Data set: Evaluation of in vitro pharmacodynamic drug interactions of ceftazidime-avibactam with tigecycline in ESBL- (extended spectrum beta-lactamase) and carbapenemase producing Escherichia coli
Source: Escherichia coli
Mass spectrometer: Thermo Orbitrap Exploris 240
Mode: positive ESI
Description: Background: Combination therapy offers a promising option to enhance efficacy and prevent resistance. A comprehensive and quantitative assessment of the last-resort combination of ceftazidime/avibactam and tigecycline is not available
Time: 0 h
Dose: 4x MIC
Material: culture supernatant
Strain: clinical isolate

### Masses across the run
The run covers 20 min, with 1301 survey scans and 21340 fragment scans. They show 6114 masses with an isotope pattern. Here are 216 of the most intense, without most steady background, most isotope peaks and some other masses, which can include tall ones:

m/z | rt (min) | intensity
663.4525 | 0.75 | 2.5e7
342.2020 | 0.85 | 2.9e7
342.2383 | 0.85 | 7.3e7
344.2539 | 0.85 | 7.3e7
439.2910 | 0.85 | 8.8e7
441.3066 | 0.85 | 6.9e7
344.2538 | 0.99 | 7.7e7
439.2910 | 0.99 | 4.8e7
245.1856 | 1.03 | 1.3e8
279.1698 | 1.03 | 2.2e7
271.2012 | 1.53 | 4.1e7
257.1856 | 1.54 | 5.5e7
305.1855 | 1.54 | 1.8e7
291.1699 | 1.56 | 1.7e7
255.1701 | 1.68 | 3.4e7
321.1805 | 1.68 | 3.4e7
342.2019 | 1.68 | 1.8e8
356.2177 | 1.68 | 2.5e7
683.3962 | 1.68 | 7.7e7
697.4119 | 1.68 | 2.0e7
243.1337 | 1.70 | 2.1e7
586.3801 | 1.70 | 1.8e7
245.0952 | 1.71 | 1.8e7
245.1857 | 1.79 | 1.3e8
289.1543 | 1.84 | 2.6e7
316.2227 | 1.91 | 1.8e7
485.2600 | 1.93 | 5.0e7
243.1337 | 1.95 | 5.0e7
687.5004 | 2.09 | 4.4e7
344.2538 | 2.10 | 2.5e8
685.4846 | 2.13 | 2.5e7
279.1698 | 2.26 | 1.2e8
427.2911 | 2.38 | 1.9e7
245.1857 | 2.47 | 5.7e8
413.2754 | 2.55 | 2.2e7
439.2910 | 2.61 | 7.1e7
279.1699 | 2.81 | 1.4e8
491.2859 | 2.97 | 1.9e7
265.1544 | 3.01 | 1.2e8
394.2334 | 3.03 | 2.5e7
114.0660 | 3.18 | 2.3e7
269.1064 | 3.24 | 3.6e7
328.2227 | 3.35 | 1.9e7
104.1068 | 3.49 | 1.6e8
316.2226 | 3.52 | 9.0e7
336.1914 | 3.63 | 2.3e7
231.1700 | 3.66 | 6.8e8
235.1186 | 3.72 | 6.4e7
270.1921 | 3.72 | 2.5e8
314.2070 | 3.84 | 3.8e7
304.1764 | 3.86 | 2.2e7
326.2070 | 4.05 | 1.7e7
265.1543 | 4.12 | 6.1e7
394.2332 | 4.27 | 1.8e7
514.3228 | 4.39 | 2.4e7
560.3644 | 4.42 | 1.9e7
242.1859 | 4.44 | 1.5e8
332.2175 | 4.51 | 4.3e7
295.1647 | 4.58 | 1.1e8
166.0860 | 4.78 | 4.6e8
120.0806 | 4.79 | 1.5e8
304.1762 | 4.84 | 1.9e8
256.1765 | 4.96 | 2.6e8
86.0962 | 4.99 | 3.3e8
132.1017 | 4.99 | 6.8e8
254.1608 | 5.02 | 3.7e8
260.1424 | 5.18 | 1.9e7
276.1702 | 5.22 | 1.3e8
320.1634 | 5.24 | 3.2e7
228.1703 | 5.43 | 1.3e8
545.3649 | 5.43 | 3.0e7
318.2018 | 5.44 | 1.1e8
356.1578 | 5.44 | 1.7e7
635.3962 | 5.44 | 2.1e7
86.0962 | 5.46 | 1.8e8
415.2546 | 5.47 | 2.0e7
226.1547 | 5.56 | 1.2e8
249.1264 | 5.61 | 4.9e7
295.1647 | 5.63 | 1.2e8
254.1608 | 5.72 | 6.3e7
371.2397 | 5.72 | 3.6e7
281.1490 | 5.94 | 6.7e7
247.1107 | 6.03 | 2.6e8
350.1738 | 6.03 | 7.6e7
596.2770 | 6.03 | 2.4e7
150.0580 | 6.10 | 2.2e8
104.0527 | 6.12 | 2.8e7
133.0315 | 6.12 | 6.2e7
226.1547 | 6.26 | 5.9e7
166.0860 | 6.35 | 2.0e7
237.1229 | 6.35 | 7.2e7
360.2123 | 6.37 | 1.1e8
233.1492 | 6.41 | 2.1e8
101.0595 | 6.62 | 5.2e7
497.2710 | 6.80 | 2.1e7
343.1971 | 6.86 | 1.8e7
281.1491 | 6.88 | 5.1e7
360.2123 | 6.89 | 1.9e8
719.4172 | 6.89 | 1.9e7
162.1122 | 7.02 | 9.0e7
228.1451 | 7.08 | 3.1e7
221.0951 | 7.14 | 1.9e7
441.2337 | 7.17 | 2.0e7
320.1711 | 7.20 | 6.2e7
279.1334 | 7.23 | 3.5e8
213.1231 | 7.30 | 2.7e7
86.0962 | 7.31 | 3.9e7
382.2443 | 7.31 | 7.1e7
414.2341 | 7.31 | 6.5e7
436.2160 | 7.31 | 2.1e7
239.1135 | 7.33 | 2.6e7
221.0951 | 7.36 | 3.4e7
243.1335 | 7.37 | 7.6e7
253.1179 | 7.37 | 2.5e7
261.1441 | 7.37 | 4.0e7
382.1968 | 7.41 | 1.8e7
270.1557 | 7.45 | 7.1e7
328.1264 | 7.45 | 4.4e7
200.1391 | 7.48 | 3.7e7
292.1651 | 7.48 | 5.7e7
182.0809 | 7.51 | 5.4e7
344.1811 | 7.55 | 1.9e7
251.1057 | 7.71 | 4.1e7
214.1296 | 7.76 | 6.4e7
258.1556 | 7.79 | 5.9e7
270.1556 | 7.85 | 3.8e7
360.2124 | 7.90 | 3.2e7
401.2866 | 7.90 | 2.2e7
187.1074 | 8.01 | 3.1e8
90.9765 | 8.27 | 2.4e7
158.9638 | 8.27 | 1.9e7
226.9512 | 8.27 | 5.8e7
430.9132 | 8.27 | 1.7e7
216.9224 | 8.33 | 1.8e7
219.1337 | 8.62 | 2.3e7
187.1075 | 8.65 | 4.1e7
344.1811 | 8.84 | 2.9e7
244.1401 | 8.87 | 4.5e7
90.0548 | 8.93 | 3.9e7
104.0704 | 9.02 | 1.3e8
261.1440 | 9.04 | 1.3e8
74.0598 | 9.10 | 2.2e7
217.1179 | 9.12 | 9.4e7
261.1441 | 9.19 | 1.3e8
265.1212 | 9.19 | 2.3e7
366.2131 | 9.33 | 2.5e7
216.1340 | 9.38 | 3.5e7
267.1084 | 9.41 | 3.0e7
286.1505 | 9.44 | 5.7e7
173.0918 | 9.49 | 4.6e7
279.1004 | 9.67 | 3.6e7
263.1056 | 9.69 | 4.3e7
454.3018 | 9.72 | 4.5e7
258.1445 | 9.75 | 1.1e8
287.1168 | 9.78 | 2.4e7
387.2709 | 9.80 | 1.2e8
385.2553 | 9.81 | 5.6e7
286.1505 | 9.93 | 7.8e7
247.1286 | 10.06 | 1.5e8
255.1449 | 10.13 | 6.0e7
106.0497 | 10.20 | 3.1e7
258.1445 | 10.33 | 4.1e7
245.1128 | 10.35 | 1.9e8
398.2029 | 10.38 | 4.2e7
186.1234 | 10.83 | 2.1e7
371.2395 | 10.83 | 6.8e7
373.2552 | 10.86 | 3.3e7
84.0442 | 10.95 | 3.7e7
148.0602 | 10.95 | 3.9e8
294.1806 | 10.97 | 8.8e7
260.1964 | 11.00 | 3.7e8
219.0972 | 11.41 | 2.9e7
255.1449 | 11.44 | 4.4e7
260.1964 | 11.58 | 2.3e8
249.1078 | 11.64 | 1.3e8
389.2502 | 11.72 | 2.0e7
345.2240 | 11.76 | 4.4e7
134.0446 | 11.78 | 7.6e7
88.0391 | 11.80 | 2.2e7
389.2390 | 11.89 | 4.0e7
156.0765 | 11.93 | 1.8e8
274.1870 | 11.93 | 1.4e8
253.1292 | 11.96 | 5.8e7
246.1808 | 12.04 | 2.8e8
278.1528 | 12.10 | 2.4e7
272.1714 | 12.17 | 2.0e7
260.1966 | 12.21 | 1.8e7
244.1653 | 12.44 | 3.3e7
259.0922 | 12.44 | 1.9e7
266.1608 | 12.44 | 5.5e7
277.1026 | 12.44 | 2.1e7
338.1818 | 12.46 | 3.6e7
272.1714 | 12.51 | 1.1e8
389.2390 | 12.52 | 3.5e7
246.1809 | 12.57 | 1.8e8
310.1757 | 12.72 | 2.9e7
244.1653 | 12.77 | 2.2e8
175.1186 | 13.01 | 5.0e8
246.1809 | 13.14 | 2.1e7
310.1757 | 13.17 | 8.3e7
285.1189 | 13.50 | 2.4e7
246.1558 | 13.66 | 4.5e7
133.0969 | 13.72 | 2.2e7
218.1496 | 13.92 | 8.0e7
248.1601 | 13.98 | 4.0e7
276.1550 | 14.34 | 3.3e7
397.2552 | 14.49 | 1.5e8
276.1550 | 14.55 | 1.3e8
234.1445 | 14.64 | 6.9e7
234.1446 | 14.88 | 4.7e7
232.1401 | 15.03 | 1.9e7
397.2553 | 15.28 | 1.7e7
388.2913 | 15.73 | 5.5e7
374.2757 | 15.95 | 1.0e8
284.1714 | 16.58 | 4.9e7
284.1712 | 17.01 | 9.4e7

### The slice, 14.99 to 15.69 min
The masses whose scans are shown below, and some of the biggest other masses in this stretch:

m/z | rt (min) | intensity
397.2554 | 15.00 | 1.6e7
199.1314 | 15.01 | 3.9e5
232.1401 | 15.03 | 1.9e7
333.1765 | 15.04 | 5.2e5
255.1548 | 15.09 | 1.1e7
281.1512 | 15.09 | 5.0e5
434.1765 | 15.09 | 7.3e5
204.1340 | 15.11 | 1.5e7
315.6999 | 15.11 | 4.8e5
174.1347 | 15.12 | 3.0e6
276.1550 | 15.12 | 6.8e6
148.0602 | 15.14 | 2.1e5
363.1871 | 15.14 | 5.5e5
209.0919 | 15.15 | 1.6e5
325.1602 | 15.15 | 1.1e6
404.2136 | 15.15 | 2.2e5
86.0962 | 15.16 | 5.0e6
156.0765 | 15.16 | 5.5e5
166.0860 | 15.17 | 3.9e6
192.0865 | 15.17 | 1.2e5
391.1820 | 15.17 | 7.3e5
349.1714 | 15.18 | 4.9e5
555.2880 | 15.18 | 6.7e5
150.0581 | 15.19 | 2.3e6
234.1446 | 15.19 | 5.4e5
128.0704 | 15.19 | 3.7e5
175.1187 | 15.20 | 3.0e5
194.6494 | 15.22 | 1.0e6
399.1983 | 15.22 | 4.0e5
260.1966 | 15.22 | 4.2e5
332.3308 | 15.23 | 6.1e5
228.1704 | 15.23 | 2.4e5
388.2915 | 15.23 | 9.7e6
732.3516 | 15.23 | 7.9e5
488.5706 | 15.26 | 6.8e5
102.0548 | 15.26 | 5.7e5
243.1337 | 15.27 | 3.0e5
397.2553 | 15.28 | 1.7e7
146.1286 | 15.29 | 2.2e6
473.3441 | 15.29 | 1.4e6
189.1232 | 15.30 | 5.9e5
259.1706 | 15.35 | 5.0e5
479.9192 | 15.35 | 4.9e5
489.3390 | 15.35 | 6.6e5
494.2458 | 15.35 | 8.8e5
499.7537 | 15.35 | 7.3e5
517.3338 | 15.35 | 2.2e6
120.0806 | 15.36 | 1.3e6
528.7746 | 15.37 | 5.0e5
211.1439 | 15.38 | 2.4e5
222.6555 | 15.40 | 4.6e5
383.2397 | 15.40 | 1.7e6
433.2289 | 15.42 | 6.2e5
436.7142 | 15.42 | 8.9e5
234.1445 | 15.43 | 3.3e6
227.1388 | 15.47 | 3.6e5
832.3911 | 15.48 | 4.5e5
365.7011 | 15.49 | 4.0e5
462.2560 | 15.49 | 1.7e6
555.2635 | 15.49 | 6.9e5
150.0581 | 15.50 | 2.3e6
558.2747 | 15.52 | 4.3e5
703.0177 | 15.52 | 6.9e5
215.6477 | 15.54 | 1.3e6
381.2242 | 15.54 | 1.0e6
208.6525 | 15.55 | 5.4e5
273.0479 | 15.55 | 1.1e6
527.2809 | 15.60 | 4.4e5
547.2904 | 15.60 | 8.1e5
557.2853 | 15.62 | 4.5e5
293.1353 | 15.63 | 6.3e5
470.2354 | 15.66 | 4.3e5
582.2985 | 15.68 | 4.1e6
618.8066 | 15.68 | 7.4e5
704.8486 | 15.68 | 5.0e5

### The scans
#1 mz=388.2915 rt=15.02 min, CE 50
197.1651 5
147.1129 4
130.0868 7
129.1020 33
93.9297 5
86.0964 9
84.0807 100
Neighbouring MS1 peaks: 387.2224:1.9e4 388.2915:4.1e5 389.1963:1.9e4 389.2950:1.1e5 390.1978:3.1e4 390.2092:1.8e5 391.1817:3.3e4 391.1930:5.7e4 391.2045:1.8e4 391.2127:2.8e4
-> C18H38N5O4+; most likely C18H37N5O4 as [M+H]+. No structure assigned.
Possible structures for C18H37N5O4 [M+H]+ (probability):
- lysylleucyllysine, CC(C)CC(NC(=O)C(N)CCCCN)C(=O)NC(CCCCN)C(=O)O: 0.13
- leucyllysyllysine, CC(C)CC(N)C(=O)NC(CCCCN)C(=O)NC(CCCCN)C(=O)O: 0.04
- lysylisoleucyllysine, CCC(C)C(NC(=O)C(N)CCCCN)C(=O)NC(CCCCN)C(=O)O: 0.04
- other: 0.79

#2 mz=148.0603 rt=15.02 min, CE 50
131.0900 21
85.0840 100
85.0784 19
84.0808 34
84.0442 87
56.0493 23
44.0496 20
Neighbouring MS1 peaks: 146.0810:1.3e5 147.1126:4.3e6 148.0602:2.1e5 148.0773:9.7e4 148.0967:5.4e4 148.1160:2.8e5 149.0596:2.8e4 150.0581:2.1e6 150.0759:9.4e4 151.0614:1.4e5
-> Mass differences fit CH2O2 + H2O to 84.0442. Composition C5H10NO4+; not identified further. Possibly formed in the source. The spectrum may be mixed.

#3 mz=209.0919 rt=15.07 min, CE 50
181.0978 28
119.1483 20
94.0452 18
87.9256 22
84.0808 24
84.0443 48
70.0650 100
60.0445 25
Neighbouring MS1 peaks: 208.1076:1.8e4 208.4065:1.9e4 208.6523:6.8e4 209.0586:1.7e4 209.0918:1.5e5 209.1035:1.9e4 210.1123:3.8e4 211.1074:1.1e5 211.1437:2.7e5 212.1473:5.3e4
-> Composition C10H13N2O3+; not identified further.
Possible structures (probability):
- 1,7-diazatricyclo[7.3.0.03,7]dodecane-2,6,8-trione, O=C1C2CCC(=O)N2C(=O)C2CCCN12 as [M+H]+: 0.24
- Cyclo(Pro-Glu), O=C(O)CCC1NC(=O)C2CCCN2C1=O as [M+H-H2O]+: 0.06
- PyroGlu-Pro, O=C1CCC(C(=O)N2CCCC2C(=O)O)N1 as [M+H-H2O]+: 0.03
- other: 0.67

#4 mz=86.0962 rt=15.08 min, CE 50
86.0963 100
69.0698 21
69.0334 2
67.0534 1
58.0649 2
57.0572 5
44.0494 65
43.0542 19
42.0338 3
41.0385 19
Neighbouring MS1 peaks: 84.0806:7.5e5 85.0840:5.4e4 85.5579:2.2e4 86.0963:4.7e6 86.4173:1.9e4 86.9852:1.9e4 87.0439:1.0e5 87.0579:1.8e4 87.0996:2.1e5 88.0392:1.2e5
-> Composition C5H12N+; not identified further.

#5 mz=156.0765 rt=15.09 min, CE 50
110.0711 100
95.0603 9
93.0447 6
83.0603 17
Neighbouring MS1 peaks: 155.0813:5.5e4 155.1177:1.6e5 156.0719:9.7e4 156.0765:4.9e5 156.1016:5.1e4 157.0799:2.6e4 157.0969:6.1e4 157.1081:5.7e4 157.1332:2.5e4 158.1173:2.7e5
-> C6H9N3O2, seen as [M+H]+; assigned to histidine, NC(Cc1c[nH]cn1)C(=O)O. Class: Carboxylic acids and derivatives.
Possible structures for C6H9N3O2 [M+H]+ (probability):
- histidine, NC(Cc1c[nH]cn1)C(=O)O: 0.90
- other: 0.10

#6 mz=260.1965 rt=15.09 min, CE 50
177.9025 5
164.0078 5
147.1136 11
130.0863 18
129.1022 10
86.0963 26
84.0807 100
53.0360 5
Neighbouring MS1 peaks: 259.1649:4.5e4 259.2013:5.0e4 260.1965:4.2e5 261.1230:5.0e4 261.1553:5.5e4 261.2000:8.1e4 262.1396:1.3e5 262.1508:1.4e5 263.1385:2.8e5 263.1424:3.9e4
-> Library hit: H-Lys-Leu-OH; C12H25N3O3; [M+H]+; CC(C)CC(NC(=O)C(N)CCCCN)C(=O)O. Ambiguous: Lysyl-Isoleucine (CCC(C)C(NC(=O)C(N)CCCCN)C(=O)O) fits too.

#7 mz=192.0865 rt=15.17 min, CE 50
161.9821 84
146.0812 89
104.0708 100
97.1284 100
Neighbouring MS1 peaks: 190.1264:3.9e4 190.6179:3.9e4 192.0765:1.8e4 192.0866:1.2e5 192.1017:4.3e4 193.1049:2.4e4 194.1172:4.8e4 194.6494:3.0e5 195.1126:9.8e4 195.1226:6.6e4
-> Composition C7H14NO5+; not identified further. Class: Carboxylic acids and derivatives.
Possible structures for C7H13NO5 [M+H]+ (probability):
- n-propyl-tartramic acid, CCCNC(=O)C(O)C(O)C(=O)O: 0.10
- other: 0.90

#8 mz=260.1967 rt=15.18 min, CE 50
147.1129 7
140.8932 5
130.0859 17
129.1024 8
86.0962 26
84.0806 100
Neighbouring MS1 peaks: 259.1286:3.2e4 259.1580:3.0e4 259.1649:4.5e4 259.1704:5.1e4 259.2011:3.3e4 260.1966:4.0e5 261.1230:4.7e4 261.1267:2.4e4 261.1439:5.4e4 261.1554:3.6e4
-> Putatively H-Lys-Leu-OH (C12H25N3O3, [M+H]+): CC(C)CC(NC(=O)C(N)CCCCN)C(=O)O Alternative with the same formula: Lysyl-Isoleucine (CCC(C)C(NC(=O)C(N)CCCCN)C(=O)O).

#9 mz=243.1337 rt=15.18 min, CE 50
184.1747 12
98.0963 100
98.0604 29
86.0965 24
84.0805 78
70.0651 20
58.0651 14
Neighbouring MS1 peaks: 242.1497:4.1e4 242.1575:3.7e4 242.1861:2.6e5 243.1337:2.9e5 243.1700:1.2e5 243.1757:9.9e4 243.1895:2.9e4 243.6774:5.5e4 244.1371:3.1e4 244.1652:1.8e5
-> Composition C11H19N2O4+; not identified further.

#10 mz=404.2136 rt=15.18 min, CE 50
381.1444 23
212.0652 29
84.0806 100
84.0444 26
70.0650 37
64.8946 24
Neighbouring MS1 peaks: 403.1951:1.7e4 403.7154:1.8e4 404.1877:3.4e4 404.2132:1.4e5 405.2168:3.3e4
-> Composition C16H30N5O7+; not identified further. This ion alone may not settle the call.

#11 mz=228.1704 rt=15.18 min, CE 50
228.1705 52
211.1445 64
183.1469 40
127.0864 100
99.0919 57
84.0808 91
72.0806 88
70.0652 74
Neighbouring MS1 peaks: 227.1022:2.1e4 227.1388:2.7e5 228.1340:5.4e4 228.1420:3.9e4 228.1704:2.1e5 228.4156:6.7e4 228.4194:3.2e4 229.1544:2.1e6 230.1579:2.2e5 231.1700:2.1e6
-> Composition C11H22N3O2+; not identified further.

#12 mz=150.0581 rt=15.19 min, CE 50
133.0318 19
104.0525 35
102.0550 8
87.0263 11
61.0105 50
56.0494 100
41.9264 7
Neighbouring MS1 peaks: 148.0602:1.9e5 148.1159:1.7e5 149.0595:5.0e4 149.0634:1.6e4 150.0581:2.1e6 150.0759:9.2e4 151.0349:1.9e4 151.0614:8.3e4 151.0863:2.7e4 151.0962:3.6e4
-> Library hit: Methionine; C5H11NO2S; [M+H]+; CSCCC(N)C(=O)O. Isomers are not excluded.

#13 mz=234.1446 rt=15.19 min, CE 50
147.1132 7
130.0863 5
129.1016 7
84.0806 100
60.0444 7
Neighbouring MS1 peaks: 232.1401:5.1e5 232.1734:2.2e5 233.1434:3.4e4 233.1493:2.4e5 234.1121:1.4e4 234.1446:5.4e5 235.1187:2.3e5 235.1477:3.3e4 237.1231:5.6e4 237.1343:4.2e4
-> C9H20N3O4+; most likely C9H19N3O4 as [M+H]+. No structure assigned.
Possible structures for C9H19N3O4 [M+H]+ (probability):
- Seryl-lysine, NCCCCC(NC(=O)C(N)CO)C(=O)O: 0.33
- Lysyl-serine, NCCCCC(N)C(=O)NC(CO)C(=O)O: 0.05
- other: 0.62

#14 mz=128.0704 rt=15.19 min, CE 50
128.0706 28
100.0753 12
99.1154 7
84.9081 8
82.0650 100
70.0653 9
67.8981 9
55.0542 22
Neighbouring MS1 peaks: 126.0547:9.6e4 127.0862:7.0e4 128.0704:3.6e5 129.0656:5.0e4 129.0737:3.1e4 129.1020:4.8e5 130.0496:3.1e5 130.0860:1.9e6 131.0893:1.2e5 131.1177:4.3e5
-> Composition C6H10NO2+; not identified further. Possibly formed in the source.

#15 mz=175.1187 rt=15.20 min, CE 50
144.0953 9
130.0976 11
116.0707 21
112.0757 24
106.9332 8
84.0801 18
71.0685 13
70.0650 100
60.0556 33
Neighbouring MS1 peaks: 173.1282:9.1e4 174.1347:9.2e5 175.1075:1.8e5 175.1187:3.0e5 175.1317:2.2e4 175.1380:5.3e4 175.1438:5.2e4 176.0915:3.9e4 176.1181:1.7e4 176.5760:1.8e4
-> Composition C6H15N4O2+; not identified further. Class: Carboxylic acids and derivatives. Possibly formed in the source.

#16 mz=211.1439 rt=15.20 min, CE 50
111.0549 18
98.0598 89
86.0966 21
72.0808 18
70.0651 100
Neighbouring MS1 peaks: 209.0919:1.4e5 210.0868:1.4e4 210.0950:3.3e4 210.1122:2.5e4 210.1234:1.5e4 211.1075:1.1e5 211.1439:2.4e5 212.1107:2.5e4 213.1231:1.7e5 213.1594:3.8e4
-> Composition C11H19N2O2+; not identified further.

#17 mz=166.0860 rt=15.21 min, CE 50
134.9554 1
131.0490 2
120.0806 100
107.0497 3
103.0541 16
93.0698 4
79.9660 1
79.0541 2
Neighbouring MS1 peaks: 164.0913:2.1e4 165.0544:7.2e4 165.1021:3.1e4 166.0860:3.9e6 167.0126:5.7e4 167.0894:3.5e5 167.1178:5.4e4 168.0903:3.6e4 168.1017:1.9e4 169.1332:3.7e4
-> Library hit: Phenylalanine; C9H11NO2; [M+H]+; NC(Cc1ccccc1)C(=O)O.

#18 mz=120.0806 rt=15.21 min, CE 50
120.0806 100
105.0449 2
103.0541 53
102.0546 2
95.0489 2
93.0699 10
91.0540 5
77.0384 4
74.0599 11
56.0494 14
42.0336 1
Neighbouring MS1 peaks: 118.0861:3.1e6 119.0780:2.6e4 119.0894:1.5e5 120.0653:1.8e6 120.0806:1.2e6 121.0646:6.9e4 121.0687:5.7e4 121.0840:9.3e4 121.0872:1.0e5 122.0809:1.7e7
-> Composition C8H10N+; not identified further. Possibly formed in the source.

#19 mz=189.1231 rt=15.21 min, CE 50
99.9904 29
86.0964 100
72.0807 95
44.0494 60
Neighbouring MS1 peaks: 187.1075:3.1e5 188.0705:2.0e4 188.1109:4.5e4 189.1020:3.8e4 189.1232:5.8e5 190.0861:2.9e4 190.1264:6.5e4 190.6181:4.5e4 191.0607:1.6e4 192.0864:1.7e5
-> Composition C8H17N2O3+; not identified further. Class: Carboxylic acids and derivatives. Possibly formed in the source.

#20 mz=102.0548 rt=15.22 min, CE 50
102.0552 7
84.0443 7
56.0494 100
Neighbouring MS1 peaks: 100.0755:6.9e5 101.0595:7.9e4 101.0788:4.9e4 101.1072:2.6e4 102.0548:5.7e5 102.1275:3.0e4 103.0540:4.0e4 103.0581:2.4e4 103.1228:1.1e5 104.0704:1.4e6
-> Composition C4H8NO2+; not identified further. Possibly formed in the source.

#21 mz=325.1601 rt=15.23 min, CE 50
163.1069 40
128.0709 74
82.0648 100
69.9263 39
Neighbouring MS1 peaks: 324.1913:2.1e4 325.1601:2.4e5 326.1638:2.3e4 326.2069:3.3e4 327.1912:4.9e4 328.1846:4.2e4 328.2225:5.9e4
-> C12H25N2O8+; most likely C12H24N2O8 as [M+H]+. No structure assigned.
Possible structures for C12H24N2O8 [M+H]+ (probability):
- 5-(beta-galactosyloxy)-lysine, NCC(CCC(N)C(=O)O)OC1OC(CO)C(O)C(O)C1O: 0.35
- NCC(O)CCC(NC1OC(CO)C(O)C(O)C1O)C(=O)O: 0.04
- other: 0.61

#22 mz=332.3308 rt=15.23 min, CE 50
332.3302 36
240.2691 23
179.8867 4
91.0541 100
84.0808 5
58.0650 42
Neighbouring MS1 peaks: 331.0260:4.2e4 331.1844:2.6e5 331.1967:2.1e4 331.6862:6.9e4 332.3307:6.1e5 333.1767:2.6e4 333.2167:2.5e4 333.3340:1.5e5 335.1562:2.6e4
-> [M]+ of C23H42N: Benzyl-dimethyl-tetradecylammonium, CCCCCCCCCCCCCC[N+](C)(C)Cc1ccccc1, or an isomer much like it.

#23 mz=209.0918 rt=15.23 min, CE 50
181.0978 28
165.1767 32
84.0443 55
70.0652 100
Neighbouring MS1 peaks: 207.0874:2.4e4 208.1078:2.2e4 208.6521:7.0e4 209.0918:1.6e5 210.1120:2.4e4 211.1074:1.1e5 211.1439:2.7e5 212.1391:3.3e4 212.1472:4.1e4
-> Composition C10H13N2O3+; not identified further.
Possible structures for C10H14N2O4 [M+H-H2O]+ (probability):
- PyroGlu-Pro, O=C1CCC(C(=O)N2CCCC2C(=O)O)N1: 0.15
- other: 0.85

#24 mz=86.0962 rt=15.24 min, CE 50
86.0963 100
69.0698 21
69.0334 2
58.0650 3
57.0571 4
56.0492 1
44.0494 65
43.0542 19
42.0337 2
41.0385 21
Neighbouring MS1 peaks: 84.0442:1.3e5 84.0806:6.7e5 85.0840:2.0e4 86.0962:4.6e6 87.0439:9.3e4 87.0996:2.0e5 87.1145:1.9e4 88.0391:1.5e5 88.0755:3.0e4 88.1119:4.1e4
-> Composition C5H12N+; not identified further.

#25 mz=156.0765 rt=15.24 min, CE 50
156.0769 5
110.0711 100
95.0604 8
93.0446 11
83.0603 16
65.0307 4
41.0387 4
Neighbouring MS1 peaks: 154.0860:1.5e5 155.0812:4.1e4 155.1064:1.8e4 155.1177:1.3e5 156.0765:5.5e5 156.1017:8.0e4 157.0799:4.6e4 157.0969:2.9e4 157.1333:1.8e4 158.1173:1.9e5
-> Composition C6H10N3O2+; not identified further. Class: Carboxylic acids and derivatives. Possibly formed in the source.

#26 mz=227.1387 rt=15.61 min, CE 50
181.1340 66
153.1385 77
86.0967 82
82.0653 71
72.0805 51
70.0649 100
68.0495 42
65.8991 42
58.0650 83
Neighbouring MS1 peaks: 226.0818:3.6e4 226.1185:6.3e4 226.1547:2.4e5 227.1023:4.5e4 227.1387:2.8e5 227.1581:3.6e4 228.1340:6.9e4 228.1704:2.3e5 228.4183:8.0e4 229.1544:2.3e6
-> C11H19N2O3+; most likely C11H18N2O3 as [M+H]+. No structure assigned.
Possible structures for C11H18N2O3 [M+H]+ (probability):
- cyclo(L-Leu-L-4-Hyp), CC(C)CC1NC(=O)C2CC(O)CN2C1=O: 0.12
- CC(C)CC1NC(=O)C2C(O)CCN2C1=O: 0.10
- CCC(C)C1NC(=O)C2C(O)CCN2C1=O: 0.07
- CCC(C)C1NC(=O)C2CCC(O)N2C1=O: 0.04
- Staphyloamide A, CCC(C)C1NC(=O)C2(O)CCCN2C1=O: 0.04
- other: 0.63

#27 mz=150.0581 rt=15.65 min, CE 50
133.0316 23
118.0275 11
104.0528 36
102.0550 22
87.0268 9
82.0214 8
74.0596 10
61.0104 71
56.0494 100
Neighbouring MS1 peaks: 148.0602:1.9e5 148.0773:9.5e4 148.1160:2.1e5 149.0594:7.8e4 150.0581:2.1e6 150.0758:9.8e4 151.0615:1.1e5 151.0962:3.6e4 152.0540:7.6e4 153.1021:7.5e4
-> [M+H]+, C5H11NO2S, CSCCC(N)C(=O)O, Methionine [level 2] Regioisomers cannot be ruled out by MS2.

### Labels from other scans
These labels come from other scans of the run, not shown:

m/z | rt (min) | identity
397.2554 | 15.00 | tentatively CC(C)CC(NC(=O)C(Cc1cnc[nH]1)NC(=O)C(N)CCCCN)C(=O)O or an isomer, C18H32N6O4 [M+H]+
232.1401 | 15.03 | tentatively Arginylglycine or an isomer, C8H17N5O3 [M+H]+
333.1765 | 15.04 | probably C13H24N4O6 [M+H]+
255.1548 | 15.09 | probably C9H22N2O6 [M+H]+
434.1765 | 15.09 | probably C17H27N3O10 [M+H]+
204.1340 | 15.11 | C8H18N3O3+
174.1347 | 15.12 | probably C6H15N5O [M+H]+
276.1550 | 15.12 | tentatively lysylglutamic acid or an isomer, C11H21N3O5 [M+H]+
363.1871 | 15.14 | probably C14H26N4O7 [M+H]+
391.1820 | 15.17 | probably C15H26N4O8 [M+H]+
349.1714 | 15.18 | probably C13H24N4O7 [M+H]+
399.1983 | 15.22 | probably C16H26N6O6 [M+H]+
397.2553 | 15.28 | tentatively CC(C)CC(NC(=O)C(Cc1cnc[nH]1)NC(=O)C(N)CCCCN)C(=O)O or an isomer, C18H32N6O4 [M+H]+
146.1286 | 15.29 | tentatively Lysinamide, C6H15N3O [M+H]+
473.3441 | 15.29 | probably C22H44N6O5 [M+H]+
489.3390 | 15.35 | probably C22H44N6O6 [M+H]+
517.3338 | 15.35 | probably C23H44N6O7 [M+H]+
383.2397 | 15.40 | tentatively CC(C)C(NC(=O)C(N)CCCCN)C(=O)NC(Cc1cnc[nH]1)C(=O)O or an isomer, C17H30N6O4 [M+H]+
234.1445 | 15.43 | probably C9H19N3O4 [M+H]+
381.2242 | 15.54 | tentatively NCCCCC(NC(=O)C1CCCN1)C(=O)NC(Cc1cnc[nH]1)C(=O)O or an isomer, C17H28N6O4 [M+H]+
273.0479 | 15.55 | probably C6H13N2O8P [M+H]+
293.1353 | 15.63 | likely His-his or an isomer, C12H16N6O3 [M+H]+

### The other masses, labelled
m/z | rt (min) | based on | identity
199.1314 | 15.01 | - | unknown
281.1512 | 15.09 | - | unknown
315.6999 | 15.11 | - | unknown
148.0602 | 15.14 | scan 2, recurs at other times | probably C5H10NO4+ (the spectrum may be mixed) (perhaps background, or a peak's tail)
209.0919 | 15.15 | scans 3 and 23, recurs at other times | C10H13N2O3+ (perhaps background, or a peak's tail)
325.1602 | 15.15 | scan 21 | probably C12H24N2O8 [M+H]+
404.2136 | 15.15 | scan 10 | probably C16H30N5O7+
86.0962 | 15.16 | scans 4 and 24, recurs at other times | C5H12N+ (perhaps background, or a peak's tail)
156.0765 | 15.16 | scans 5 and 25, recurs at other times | histidine, C6H9N3O2 [M+H]+ (perhaps background, or a peak's tail)
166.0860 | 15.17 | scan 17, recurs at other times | putatively Phenylalanine, C9H11NO2 [M+H]+ (perhaps background, or a peak's tail)
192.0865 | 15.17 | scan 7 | C7H14NO5+
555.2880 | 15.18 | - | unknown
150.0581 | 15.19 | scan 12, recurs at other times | putatively Methionine, C5H11NO2S [M+H]+ (perhaps background, or a peak's tail)
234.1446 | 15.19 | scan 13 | probably C9H19N3O4 [M+H]+
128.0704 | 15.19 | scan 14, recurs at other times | C6H10NO2+ (perhaps background, or a peak's tail)
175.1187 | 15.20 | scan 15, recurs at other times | C6H15N4O2+ (perhaps background, or a peak's tail)
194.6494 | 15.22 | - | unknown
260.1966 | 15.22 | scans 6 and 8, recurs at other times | putatively H-Lys-Leu-OH or an isomer, C12H25N3O3 [M+H]+ (perhaps background, or a peak's tail)
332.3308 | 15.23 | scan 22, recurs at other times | Benzyl-dimethyl-tetradecylammonium or an isomer, C23H42N [M]+, usually a lab contaminant (perhaps background, or a peak's tail)
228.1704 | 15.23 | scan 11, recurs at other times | C11H22N3O2+ (perhaps background, or a peak's tail)
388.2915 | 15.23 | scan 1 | probably C18H37N5O4 [M+H]+
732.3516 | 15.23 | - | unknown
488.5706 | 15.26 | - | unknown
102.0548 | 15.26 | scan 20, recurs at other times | C4H8NO2+ (perhaps background, or a peak's tail)
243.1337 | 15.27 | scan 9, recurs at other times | C11H19N2O4+ (perhaps background, or a peak's tail)
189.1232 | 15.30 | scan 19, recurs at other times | C8H17N2O3+ (perhaps background, or a peak's tail)
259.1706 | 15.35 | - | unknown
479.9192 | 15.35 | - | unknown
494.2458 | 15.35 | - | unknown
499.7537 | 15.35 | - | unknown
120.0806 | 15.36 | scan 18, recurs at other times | C8H10N+ (perhaps background, or a peak's tail)
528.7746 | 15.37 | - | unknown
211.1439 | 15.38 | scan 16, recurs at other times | C11H19N2O2+ (perhaps background, or a peak's tail)
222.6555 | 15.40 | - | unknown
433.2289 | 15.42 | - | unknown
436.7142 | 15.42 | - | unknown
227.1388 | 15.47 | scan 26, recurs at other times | probably C11H18N2O3 [M+H]+ (perhaps background, or a peak's tail)
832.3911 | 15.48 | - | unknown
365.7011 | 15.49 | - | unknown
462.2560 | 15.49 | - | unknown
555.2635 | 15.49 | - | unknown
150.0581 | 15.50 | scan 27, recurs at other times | putatively Methionine, C5H11NO2S [M+H]+ (perhaps background, or a peak's tail)
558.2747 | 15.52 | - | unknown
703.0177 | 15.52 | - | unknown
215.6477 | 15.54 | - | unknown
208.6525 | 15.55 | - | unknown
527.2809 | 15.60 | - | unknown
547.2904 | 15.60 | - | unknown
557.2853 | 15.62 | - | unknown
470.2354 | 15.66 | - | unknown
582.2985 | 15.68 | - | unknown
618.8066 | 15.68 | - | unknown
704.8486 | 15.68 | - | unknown